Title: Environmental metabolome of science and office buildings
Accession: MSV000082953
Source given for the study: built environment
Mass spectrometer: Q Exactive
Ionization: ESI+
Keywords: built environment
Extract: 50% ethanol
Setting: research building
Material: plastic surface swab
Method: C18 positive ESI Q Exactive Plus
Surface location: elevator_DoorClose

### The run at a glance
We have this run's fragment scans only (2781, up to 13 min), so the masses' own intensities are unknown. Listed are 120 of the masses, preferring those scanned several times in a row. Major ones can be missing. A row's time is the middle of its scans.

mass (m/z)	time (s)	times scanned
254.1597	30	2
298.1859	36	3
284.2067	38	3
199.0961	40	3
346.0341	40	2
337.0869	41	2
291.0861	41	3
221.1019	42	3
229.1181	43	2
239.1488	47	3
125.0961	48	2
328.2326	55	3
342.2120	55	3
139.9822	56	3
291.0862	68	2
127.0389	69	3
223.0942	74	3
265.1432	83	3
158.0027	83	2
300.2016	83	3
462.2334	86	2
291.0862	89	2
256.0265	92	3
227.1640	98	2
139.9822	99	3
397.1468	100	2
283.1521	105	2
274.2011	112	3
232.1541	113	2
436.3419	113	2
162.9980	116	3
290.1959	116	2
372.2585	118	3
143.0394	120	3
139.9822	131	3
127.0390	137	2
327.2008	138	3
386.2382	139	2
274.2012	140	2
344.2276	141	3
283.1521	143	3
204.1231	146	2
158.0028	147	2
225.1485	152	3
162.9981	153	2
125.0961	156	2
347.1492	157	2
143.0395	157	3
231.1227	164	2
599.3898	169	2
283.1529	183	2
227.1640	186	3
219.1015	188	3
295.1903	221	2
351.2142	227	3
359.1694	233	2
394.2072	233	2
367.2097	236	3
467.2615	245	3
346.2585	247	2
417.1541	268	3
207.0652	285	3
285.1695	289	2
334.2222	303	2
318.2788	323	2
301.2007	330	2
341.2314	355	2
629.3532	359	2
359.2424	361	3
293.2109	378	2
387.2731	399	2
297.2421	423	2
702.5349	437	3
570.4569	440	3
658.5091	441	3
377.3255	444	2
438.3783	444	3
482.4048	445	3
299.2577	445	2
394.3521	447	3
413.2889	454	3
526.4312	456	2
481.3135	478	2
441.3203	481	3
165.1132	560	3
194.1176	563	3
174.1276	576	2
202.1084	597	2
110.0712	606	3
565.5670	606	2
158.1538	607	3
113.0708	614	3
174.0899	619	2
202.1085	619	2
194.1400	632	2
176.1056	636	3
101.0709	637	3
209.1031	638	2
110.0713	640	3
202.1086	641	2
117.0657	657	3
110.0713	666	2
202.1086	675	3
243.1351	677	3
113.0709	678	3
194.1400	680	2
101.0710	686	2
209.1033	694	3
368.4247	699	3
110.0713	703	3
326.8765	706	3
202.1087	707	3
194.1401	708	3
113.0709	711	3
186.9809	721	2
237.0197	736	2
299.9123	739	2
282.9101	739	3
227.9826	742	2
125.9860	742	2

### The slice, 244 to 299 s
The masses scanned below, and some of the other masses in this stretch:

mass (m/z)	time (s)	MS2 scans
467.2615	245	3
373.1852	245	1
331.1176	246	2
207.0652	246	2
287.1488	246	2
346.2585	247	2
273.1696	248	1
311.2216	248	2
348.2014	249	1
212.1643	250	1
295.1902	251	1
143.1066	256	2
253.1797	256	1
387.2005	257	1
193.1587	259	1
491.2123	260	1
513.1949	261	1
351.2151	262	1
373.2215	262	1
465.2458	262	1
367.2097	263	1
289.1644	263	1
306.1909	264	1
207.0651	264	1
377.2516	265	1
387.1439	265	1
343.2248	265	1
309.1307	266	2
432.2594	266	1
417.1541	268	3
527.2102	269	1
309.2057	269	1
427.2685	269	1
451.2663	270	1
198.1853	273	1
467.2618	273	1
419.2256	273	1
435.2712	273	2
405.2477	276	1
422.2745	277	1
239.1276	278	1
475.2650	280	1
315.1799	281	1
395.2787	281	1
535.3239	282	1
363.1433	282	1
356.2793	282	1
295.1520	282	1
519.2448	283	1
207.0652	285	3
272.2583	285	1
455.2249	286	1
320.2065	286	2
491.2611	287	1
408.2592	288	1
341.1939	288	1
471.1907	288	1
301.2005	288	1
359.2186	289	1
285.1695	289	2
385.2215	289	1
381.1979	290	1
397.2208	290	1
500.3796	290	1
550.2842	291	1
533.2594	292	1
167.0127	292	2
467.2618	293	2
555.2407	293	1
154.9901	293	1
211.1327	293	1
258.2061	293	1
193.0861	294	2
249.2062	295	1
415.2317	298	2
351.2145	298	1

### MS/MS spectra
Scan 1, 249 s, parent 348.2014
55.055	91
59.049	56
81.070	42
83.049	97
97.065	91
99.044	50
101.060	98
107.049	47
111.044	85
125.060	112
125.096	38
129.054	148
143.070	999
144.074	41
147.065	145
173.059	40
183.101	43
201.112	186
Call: C16H30NO7+; most likely C16H26O7 as [M+NH4]+. No structure assigned.
Peak formulas, by exact mass: 55.055 C4H7+ | 59.049 C3H7O+ | 81.070 C6H9+ | 83.049 C5H7O+ | 97.065 C6H9O+ | 99.044 C5H7O2+ | 101.060 C5H9O2+ | 107.049 C7H7O+ | 111.044 C6H7O2+ | 125.060 C7H9O2+ | 129.054 C6H9O3+ | 143.070 C7H11O3+ | 147.065 C6H11O4+ | 173.059 C11H9O2+ | 183.101 C10H15O3+ (loss of C6H15NO4) | 201.112 C10H17O4+ (loss of C6H13NO3)

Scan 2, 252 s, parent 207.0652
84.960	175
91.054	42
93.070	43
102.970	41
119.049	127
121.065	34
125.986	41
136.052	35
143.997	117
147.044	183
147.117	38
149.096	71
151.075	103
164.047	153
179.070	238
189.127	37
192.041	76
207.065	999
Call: C11H11O4+; most likely C11H10O4 as [M+H]+. No structure assigned.
Peak formulas, by exact mass: 91.054 C7H7+ (loss of C4H4O4) | 93.070 C7H9+ (loss of C4H2O4) | 119.049 C8H7O+ (loss of C3H4O3) | 121.065 C8H9O+ (loss of C3H2O3) | 136.052 C8H8O2+• | 147.044 C9H7O2+ (loss of C2H4O2) | 151.075 C9H11O2+ (loss of C2O2) | 164.047 C9H8O3+• | 179.070 C10H11O3+ (loss of CO) | 192.041 C10H8O4+• | 207.065 C11H11O4+ (precursor)

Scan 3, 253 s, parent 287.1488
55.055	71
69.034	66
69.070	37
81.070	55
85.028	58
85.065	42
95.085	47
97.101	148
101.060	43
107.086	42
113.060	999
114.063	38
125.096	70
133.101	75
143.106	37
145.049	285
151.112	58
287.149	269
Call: C14H23O6+; most likely C14H22O6 as [M+H]+. No structure assigned.
Peak formulas, by exact mass: 55.055 C4H7+ | 69.034 C4H5O+ | 81.070 C6H9+ | 85.028 C4H5O2+ | 85.065 C5H9O+ | 95.085 C7H11+ (loss of C7H12O6) | 97.101 C7H13+ (loss of C7H10O6) | 101.060 C5H9O2+ (loss of C9H14O4) | 107.086 C8H11+ (loss of C6H12O6) | 113.060 C6H9O2+ (loss of C8H14O4) | 125.096 C8H13O+ (loss of C6H10O5) | 133.101 C10H13+ (loss of C4H10O6) | 145.049 C6H9O4+ (loss of C8H14O2) | 151.112 C10H15O+ (loss of C4H8O5) | 287.149 C14H23O6+ (precursor)

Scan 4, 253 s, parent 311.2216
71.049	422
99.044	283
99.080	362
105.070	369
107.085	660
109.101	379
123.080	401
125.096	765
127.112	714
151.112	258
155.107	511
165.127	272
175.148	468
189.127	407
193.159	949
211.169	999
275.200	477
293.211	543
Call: Composition C18H31O4+; not identified further.
Peak formulas, by exact mass: 71.049 C4H7O+ | 99.044 C5H7O2+ | 99.080 C6H11O+ | 105.070 C8H9+ | 107.085 C8H11+ | 109.101 C8H13+ | 123.080 C8H11O+ (loss of C10H20O3) | 125.096 C8H13O+ (loss of C10H18O3) | 127.112 C8H15O+ (loss of C10H16O3) | 151.112 C10H15O+ (loss of C8H16O3) | 155.107 C9H15O2+ (loss of C9H16O2) | 165.127 C11H17O+ (loss of C7H14O3) | 175.148 C13H19+ (loss of C5H12O4) | 193.159 C13H21O+ (loss of C5H10O3) | 211.169 C13H23O2+ (loss of C5H8O2) | 275.200 C18H27O2+ (loss of 2 H2O) | 293.211 C18H29O3+ (loss of H2O)

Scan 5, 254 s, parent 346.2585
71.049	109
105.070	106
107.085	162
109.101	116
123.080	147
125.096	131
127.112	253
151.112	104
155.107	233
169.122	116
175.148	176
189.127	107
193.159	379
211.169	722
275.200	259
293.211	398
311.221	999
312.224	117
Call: C18H36NO5+; most likely C18H32O5 as [M+NH4]+. No structure assigned.
Peak formulas, by exact mass: 71.049 C4H7O+ | 105.070 C8H9+ | 107.085 C8H11+ | 109.101 C8H13+ | 123.080 C8H11O+ | 125.096 C8H13O+ | 127.112 C8H15O+ | 151.112 C10H15O+ | 155.107 C9H15O2+ (loss of C9H21NO3) | 169.122 C10H17O2+ (loss of C8H19NO3) | 175.148 C13H19+ | 189.127 C13H17O+ | 211.169 C13H23O2+ (loss of C5H13NO3) | 275.200 C18H27O2+ | 293.211 C18H29O3+ (loss of 2 H2O + NH3) | 311.221 C18H31O4+ (loss of H2O + NH3)

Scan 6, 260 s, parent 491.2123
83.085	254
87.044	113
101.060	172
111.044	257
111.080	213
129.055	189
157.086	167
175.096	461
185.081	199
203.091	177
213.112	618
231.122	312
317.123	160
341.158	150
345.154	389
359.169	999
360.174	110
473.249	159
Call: Best ion formula, uncertain: C22H35O12+.
Peak formulas, by exact mass: 83.085 C6H11+ | 87.044 C4H7O2+ | 101.060 C5H9O2+ | 111.044 C6H7O2+ | 111.080 C7H11O+ | 129.055 C6H9O3+ | 157.086 C8H13O3+ | 175.096 C8H15O4+ | 185.081 C9H13O4+ | 203.091 C9H15O5+ | 213.112 C11H17O4+ | 231.122 C11H19O5+ | 317.123 C14H21O8+ (loss of C8H14O4) | 341.158 C17H25O7+ (loss of C5H10O5) | 345.154 C16H25O8+ (loss of C6H10O4) | 359.169 C17H27O8+ (loss of C5H8O4)

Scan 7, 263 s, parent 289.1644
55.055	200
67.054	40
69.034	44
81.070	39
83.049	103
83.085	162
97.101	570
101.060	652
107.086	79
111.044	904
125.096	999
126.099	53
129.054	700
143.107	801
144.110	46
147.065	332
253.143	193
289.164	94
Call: Composition C14H25O6+; not identified further.
Peak formulas, by exact mass: 55.055 C4H7+ | 67.054 C5H7+ | 69.034 C4H5O+ | 83.049 C5H7O+ | 83.085 C6H11+ | 97.101 C7H13+ (loss of C7H12O6) | 101.060 C5H9O2+ (loss of C9H16O4) | 107.086 C8H11+ (loss of C6H14O6) | 111.044 C6H7O2+ (loss of C8H18O4) | 125.096 C8H13O+ (loss of C6H12O5) | 129.054 C6H9O3+ (loss of C8H16O3) | 143.107 C8H15O2+ (loss of C6H10O4) | 147.065 C6H11O4+ (loss of C8H14O2) | 253.143 C14H21O4+ (loss of 2 H2O) | 289.164 C14H25O6+ (precursor)

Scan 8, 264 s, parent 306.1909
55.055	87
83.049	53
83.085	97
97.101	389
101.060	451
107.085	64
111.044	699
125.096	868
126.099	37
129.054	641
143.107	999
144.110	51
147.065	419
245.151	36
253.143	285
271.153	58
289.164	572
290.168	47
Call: [M+NH4]+ of C14H24O6; a weak lead is Mono(2-ethyl-5-carboxypentyl) adipate, CCC(CCCC(=O)O)COC(=O)CCCCC(=O)O or something close to it.
Peak formulas, by exact mass: 55.055 C4H7+ | 83.049 C5H7O+ | 83.085 C6H11+ | 97.101 C7H13+ | 101.060 C5H9O2+ | 107.085 C8H11+ | 111.044 C6H7O2+ | 125.096 C8H13O+ (loss of C6H15NO5) | 129.054 C6H9O3+ (loss of C8H19NO3) | 143.107 C8H15O2+ (loss of C6H13NO4) | 147.065 C6H11O4+ (loss of C8H17NO2) | 253.143 C14H21O4+ (loss of 2 H2O + NH3) | 271.153 C14H23O5+ (loss of H2O + NH3) | 289.164 C14H25O6+ (loss of NH3)
Possible structures for C14H24O6 [M+NH4]+ (probability): 0.11 Mono(2-ethyl-5-carboxypentyl) adipate, CCC(CCCC(=O)O)COC(=O)CCCCC(=O)O | 0.04 2-hydroxy-2-(4-hydroxyheptyl)-1,3-dioxonane-4,9-dione, CCCC(O)CCCC1(O)OC(=O)CCCCC(=O)O1 | 0.85 none of these

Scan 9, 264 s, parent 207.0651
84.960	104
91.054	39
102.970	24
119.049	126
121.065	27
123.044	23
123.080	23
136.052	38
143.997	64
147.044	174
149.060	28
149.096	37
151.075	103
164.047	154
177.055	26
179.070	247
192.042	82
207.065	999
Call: Composition C11H11O4+; not identified further.
Peak formulas, by exact mass: 91.054 C7H7+ (loss of C4H4O4) | 119.049 C8H7O+ (loss of C3H4O3) | 121.065 C8H9O+ (loss of C3H2O3) | 123.044 C7H7O2+ (loss of C4H4O2) | 123.080 C8H11O+ (loss of C3O3) | 136.052 C8H8O2+• | 147.044 C9H7O2+ (loss of C2H4O2) | 149.060 C9H9O2+ (loss of C2H2O2) | 151.075 C9H11O2+ (loss of C2O2) | 164.047 C9H8O3+• | 177.055 C10H9O3+ (loss of CH2O) | 179.070 C10H11O3+ (loss of CO) | 192.042 C10H8O4+• | 207.065 C11H11O4+ (precursor)

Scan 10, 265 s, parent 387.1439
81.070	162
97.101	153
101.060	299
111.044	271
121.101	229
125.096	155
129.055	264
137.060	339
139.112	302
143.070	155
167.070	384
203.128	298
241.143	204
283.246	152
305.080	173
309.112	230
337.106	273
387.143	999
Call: Composition C21H23O7+; not identified further.
Peak formulas, by exact mass: 81.070 C6H9+ | 97.101 C7H13+ | 101.060 C5H9O2+ | 111.044 C6H7O2+ | 121.101 C9H13+ | 125.096 C8H13O+ | 129.055 C6H9O3+ | 137.060 C8H9O2+ | 139.112 C9H15O+ | 143.070 C7H11O3+ | 167.070 C9H11O3+ | 305.080 C19H13O4+ | 309.112 C19H17O4+ (loss of C2H6O3) | 337.106 C20H17O5+ | 387.143 C21H23O7+ (precursor)

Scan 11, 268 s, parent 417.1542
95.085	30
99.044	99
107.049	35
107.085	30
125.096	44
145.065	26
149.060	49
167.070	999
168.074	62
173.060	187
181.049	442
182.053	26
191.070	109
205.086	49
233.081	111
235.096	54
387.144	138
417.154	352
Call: Composition C22H25O8+; not identified further.
Peak formulas, by exact mass: 99.044 C5H7O2+ | 125.096 C8H13O+ | 149.060 C9H9O2+ | 167.070 C9H11O3+ | 173.060 C11H9O2+ | 181.049 C9H9O4+ | 191.070 C11H11O3+ | 205.086 C12H13O3+ | 233.081 C13H13O4+ (loss of C9H12O4) | 235.096 C13H15O4+ (loss of C9H10O4) | 387.144 C21H23O7+ (loss of CH2O) | 417.154 C22H25O8+ (precursor)

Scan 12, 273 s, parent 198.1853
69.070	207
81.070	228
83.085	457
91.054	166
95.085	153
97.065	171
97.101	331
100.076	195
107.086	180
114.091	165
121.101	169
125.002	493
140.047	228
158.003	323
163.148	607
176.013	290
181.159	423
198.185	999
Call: Composition C12H24NO+; not identified further.
Peak formulas, by exact mass: 69.070 C5H9+ (loss of C7H15NO) | 81.070 C6H9+ (loss of C6H15NO) | 83.085 C6H11+ (loss of C6H13NO) | 91.054 C7H7+ | 95.085 C7H11+ (loss of C5H13NO) | 97.065 C6H9O+ (loss of C6H15N) | 97.101 C7H13+ (loss of C5H11NO) | 100.076 C5H10NO+ (loss of C7H14) | 107.086 C8H11+ | 114.091 C6H12NO+ (loss of C6H12) | 121.101 C9H13+ | 163.148 C12H19+ (loss of H2O + NH3) | 181.159 C12H21O+ (loss of NH3) | 198.185 C12H24NO+ (precursor)

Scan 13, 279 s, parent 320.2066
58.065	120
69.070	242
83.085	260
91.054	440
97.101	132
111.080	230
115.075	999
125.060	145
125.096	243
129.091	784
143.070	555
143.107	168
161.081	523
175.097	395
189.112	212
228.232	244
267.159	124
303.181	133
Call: Composition C15H30NO6+; not identified further.
Peak formulas, by exact mass: 69.070 C5H9+ | 83.085 C6H11+ | 91.054 C7H7+ | 97.101 C7H13+ | 111.080 C7H11O+ | 115.075 C6H11O2+ | 125.060 C7H9O2+ | 125.096 C8H13O+ (loss of C7H17NO5) | 129.091 C7H13O2+ (loss of C8H17NO4) | 143.070 C7H11O3+ (loss of C8H19NO3) | 143.107 C8H15O2+ (loss of C7H15NO4) | 161.081 C7H13O4+ (loss of C8H17NO2) | 175.097 C8H15O4+ (loss of C7H15NO2) | 189.112 C9H17O4+ (loss of C6H13NO2) | 267.159 C15H23O4+ (loss of 2 H2O + NH3)

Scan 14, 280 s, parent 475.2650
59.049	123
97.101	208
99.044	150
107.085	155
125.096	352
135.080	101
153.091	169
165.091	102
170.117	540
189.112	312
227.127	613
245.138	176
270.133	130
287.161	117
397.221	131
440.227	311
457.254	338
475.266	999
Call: Best ion formula, uncertain: C22H39N2O9+.
Peak formulas, by exact mass: 59.049 C3H7O+ | 97.101 C7H13+ | 99.044 C5H7O2+ | 107.085 C8H11+ | 125.096 C8H13O+ | 135.080 C9H11O+ | 153.091 C9H13O2+ | 165.091 C10H13O2+ | 170.117 C9H16NO2+ | 189.112 C9H17O4+ | 227.127 C12H19O4+ | 245.138 C12H21O5+ | 270.133 C13H20NO5+ | 287.161 C13H23N2O5+ (loss of C9H16O4) | 397.221 C21H33O7+ (loss of CH6N2O2) | 440.227 C22H34NO8+ (loss of H2O + NH3) | 457.254 C22H37N2O8+ (loss of H2O) | 475.266 C22H39N2O9+ (precursor)

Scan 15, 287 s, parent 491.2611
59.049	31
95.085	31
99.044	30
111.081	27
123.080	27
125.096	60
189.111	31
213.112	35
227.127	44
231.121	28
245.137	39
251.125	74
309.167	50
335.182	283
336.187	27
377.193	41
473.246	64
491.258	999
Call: By mass alone: 125.096 C8H13O+, 123.080 C8H11O+, 111.081 C7H11O+, 99.044 C5H7O2+, 95.085 C7H11+, 59.049 C3H7O+. Tentative formulas, best first: C25H40NaO8+, score 0.17.

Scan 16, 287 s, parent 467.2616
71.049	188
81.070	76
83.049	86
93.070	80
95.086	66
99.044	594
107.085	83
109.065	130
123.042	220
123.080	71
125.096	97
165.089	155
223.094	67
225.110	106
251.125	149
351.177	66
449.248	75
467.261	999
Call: Best ion formula, uncertain: C23H40NaO8+. This spectrum alone may not be enough to confirm it.
Peak formulas, by exact mass: 71.049 C4H7O+ | 81.070 C6H9+ | 83.049 C5H7O+ | 93.070 C7H9+ | 95.086 C7H11+ | 99.044 C5H7O2+ | 107.085 C8H11+ | 109.065 C7H9O+ | 123.042 C5H8NaO2+ | 123.080 C8H11O+ | 125.096 C8H13O+ | 165.089 C8H14NaO2+ | 223.094 C10H16NaO4+ | 225.110 C10H18NaO4+ | 251.125 C12H20NaO4+ | 351.177 C17H28NaO6+ (loss of C6H12O2) | 467.261 C23H40NaO8+ (precursor)

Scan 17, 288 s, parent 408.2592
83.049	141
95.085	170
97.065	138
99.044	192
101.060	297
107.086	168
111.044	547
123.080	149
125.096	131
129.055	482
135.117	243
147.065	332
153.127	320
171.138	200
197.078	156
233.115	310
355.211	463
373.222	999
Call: Best ion formula, uncertain: C19H38NO8+.
Peak formulas, by exact mass: 83.049 C5H7O+ | 95.085 C7H11+ | 97.065 C6H9O+ | 99.044 C5H7O2+ | 101.060 C5H9O2+ | 107.086 C8H11+ | 111.044 C6H7O2+ | 123.080 C8H11O+ | 125.096 C8H13O+ | 129.055 C6H9O3+ | 135.117 C10H15+ | 147.065 C6H11O4+ | 153.127 C10H17O+ | 171.138 C10H19O2+ | 355.211 C19H31O6+ (loss of 2 H2O + NH3) | 373.222 C19H33O7+ (loss of H2O + NH3)

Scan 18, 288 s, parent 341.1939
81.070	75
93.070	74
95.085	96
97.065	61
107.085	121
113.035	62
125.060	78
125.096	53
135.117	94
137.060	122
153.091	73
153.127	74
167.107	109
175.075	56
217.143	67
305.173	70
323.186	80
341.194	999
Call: Neutral losses: 2 H2O to 305.173. By mass alone: 153.127 C10H17O+, 137.060 C8H9O2+, 135.117 C10H15+, 125.096 C8H13O+, 125.060 C7H9O2+, 113.035 C4H5N2O2+, 107.085 C8H11+, 97.065 C6H9O+, 95.085 C7H11+, 93.070 C7H9+, 81.070 C6H9+.

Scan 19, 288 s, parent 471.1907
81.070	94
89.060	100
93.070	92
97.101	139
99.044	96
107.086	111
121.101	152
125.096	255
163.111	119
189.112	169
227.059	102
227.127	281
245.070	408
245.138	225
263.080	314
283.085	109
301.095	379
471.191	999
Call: By mass alone: 163.111 C11H15O+, 125.096 C8H13O+, 121.101 C9H13+, 107.086 C8H11+, 99.044 C5H7O2+, 97.101 C7H13+, 93.070 C7H9+, 89.060 C4H9O2+, 81.070 C6H9+. Commonly read as 89.060 (polyethylene glycol unit), though other structures fit. Tentative formulas, best first: C19H37O9P2+, score 0.21; C20H31N4O7S+, score 0.09.

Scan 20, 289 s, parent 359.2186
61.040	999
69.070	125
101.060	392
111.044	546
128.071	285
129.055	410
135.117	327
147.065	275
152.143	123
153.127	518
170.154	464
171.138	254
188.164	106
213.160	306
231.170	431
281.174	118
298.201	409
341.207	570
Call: Neutral losses: C6H10O4 to 213.160. Tentative formulas, best first: C17H31N2O6+, score 0.66. The first would be C17H30N2O6 as [M+H]+. Under C17H31N2O6+: fragment formulas: 341.207 C17H29N2O5+, 298.201 C16H28NO4+, 281.174 C16H25O4+, 231.170 C11H23N2O3+, 213.160 C11H21N2O2+, 188.164 C10H22NO2+, 171.138 C10H19O2+, 170.154 C10H20NO+, 153.127 C10H17O+, 152.143 C10H18N+, 147.065 C6H11O4+, 135.117 C10H15+, 129.055 C6H9O3+, 128.071 C6H10NO2+, 111.044 C6H7O2+, 101.060 C5H9O2+, 69.070 C5H9+.

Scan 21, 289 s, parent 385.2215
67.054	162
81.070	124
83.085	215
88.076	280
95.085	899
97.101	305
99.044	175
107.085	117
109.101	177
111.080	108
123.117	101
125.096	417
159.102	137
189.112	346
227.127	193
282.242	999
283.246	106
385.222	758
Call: Best ion formula, uncertain: C20H33O7+. This ion alone may not settle the call.
Peak formulas, by exact mass: 67.054 C5H7+ | 81.070 C6H9+ | 83.085 C6H11+ | 95.085 C7H11+ | 97.101 C7H13+ | 99.044 C5H7O2+ | 107.085 C8H11+ | 109.101 C8H13+ | 111.080 C7H11O+ | 123.117 C9H15+ | 125.096 C8H13O+ | 159.102 C8H15O3+ | 189.112 C9H17O4+ (loss of C11H16O3) | 227.127 C12H19O4+ (loss of C8H14O3) | 385.222 C20H33O7+ (precursor)

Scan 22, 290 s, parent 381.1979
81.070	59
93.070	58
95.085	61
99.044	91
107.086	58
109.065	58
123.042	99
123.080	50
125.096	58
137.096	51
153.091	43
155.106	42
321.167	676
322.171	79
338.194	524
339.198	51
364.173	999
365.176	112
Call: By mass alone: 137.096 C9H13O+, 125.096 C8H13O+, 123.080 C8H11O+, 109.065 C7H9O+, 107.086 C8H11+, 99.044 C5H7O2+, 95.085 C7H11+, 93.070 C7H9+, 81.070 C6H9+. Tentative formulas, best first: C17H30N2NaO6+, score 0.35.

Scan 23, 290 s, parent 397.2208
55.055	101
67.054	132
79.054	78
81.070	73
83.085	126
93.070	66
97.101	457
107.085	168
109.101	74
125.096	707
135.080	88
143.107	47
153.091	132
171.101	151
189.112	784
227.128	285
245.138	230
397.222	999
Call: Tentative formulas, best first: C21H33O7+, score 0.83. Under C21H33O7+: peaks explained: 245.138 C12H21O5+, 227.128 C12H19O4+, 189.112 C9H17O4+, 171.101 C9H15O3+, 153.091 C9H13O2+, 143.107 C8H15O2+, 135.080 C9H11O+, 125.096 C8H13O+, 109.101 C8H13+, 107.085 C8H11+, 97.101 C7H13+, 93.070 C7H9+, 83.085 C6H11+, 81.070 C6H9+, 79.054 C6H7+, 67.054 C5H7+, 55.055 C4H7+.

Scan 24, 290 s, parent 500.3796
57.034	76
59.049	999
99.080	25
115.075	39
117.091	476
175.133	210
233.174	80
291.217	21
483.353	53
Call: [M+NH4]+ of C24H50O9, probably PPG (8), CC(O)COC(C)COC(C)COC(C)COC(C)COC(C)COC(C)COC(C)CO.
Peak formulas, by exact mass: 57.034 C3H5O+ | 59.049 C3H7O+ | 117.091 C6H13O2+ | 175.133 C9H19O3+ | 233.174 C12H25O4+ | 483.353 C24H51O9+ (loss of NH3)
Possible structures for C24H50O9 [M+NH4]+ (probability): 0.72 PPG (8), CC(O)COC(C)COC(C)COC(C)COC(C)COC(C)COC(C)COC(C)CO | 0.06 CC(O)COC(C)COC(C)COC(C)COCC(C)OCC(C)OCC(C)OCC(C)O | 0.22 none of these

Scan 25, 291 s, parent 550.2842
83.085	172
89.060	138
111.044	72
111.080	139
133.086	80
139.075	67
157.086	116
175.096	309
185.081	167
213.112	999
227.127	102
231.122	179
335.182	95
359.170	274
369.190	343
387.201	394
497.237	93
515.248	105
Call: Neutral losses: H2O + NH3 to 515.248. Tentative formulas, best first: C25H44NO12+, score 0.51. The first would be C25H40O12 as [M+NH4]+. Under C25H44NO12+: fragments: 515.248 C25H39O11+, 497.237 C25H37O10+, 387.201 C19H31O8+, 369.190 C19H29O7+, 359.170 C17H27O8+, 231.122 C11H19O5+, 227.127 C12H19O4+, 213.112 C11H17O4+, 185.081 C9H13O4+, 175.096 C8H15O4+, 157.086 C8H13O3+, 139.075 C8H11O2+, 133.086 C6H13O3+, 111.080 C7H11O+, 111.044 C6H7O2+, 89.060 C4H9O2+, 83.085 C6H11+.

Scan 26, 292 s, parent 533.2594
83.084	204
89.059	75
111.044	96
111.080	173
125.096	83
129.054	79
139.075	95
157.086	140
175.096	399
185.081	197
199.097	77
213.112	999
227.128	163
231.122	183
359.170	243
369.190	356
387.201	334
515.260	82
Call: Best ion formula, uncertain: C25H41O12+.
Peak formulas, by exact mass: 111.044 C6H7O2+ | 111.080 C7H11O+ | 125.096 C8H13O+ | 129.054 C6H9O3+ | 139.075 C8H11O2+ | 157.086 C8H13O3+ | 175.096 C8H15O4+ | 185.081 C9H13O4+ | 199.097 C10H15O4+ | 213.112 C11H17O4+ | 227.128 C12H19O4+ | 231.122 C11H19O5+ | 359.170 C17H27O8+ (loss of C8H14O4) | 369.190 C19H29O7+ (loss of C6H12O5) | 387.201 C19H31O8+ (loss of C6H10O4)

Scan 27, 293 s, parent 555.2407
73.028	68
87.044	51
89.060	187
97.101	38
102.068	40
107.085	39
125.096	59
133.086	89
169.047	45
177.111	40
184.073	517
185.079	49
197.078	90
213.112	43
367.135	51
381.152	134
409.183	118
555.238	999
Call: Neutral losses: C6H10O4 to 409.183. By mass alone: 133.086 C6H13O3+, 125.096 C8H13O+, 107.085 C8H11+, 97.101 C7H13+, 89.060 C4H9O2+, 87.044 C4H7O2+, 73.028 C3H5O2+. Commonly read as 133.086 (polyethylene glycol unit), 89.060 (polyethylene glycol unit), though other structures fit.

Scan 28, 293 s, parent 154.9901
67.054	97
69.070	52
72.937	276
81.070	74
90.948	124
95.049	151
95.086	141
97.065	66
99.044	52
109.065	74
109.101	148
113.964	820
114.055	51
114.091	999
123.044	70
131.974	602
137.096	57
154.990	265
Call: Probably not a sample metabolite as such: iron adduct ion, FeC4H7N2O+. This scan alone may not settle the call.

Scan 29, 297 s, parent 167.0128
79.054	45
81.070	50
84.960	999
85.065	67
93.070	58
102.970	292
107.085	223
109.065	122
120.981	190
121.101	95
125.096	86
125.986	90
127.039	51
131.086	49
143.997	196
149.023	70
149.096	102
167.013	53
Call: Probably not a sample metabolite as such: calcium adduct ion, CaC5H7N2O2+.

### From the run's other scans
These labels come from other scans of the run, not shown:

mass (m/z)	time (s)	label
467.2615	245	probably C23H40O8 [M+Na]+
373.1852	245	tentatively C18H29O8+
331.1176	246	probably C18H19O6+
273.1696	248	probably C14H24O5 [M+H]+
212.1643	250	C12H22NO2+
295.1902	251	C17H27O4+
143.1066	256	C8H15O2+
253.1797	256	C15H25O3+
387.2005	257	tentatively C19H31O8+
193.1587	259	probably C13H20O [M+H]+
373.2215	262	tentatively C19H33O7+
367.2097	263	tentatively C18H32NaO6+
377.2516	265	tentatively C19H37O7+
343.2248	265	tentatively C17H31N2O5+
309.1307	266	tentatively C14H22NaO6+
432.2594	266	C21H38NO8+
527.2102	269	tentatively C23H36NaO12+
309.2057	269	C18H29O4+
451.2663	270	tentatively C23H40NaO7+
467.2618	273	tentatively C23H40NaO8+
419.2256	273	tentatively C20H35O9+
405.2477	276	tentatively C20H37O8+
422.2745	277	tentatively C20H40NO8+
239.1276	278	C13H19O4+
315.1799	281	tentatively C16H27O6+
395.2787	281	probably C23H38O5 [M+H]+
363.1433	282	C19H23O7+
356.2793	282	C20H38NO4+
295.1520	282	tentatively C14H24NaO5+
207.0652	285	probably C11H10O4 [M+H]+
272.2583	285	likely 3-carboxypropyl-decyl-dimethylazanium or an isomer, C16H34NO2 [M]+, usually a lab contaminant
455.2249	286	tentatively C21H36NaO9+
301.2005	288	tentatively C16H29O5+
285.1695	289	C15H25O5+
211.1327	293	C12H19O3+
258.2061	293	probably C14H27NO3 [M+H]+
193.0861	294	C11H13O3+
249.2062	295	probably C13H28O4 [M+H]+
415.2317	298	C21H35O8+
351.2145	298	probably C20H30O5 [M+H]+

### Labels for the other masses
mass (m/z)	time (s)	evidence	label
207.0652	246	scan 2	probably C11H10O4 [M+H]+
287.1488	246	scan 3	probably C14H22O6 [M+H]+
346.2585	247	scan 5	probably C18H32O5 [M+NH4]+
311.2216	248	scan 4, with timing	probably [M+H-H2O]+ of the molecule that gives 346.2585 (C18H32O5)
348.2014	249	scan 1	probably C16H26O7 [M+NH4]+
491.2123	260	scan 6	tentatively C22H35O12+
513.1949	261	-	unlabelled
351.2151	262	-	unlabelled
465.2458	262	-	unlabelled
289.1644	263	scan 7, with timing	probably [M+H]+ of the molecule that gives 306.1909 (tentatively Mono(2-ethyl-5-carboxypentyl) adipate or an isomer), usually a lab contaminant
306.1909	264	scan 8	tentatively Mono(2-ethyl-5-carboxypentyl) adipate or an isomer, C14H24O6 [M+NH4]+, usually a lab contaminant
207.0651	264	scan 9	C11H11O4+
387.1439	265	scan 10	C21H23O7+
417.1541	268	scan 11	C22H25O8+
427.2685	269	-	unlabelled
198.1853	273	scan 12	C12H24NO+
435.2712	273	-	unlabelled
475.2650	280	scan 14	tentatively C22H39N2O9+
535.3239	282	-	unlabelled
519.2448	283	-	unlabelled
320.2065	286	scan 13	C15H30NO6+
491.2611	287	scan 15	unlabelled
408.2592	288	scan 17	tentatively C19H38NO8+
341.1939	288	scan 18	unlabelled
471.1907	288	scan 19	unlabelled
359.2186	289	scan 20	unlabelled
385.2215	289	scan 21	tentatively C20H33O7+
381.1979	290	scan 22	unlabelled
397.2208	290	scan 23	unlabelled
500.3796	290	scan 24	likely PPG (8), C24H50O9 [M+NH4]+, usually a lab contaminant
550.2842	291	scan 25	unlabelled
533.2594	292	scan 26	tentatively C25H41O12+
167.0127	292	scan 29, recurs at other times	probably a calcium adduct ion (perhaps background, or a peak's tail)
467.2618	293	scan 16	tentatively C23H40NaO8+
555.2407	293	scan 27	unlabelled
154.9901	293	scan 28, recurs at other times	probably an iron adduct ion (perhaps background, or a peak's tail)

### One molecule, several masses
- At 247 s, 2 masses probably come from one molecule, C18H32O5: 346.2585 [M+NH4]+ and 311.2216 [M+H-H2O]+.
- At 264 s, 2 masses probably come from one molecule, tentatively Mono(2-ethyl-5-carboxypentyl) adipate or an isomer (C14H24O6), usually a lab contaminant: 306.1909 [M+NH4]+ and 289.1644 [M+H]+.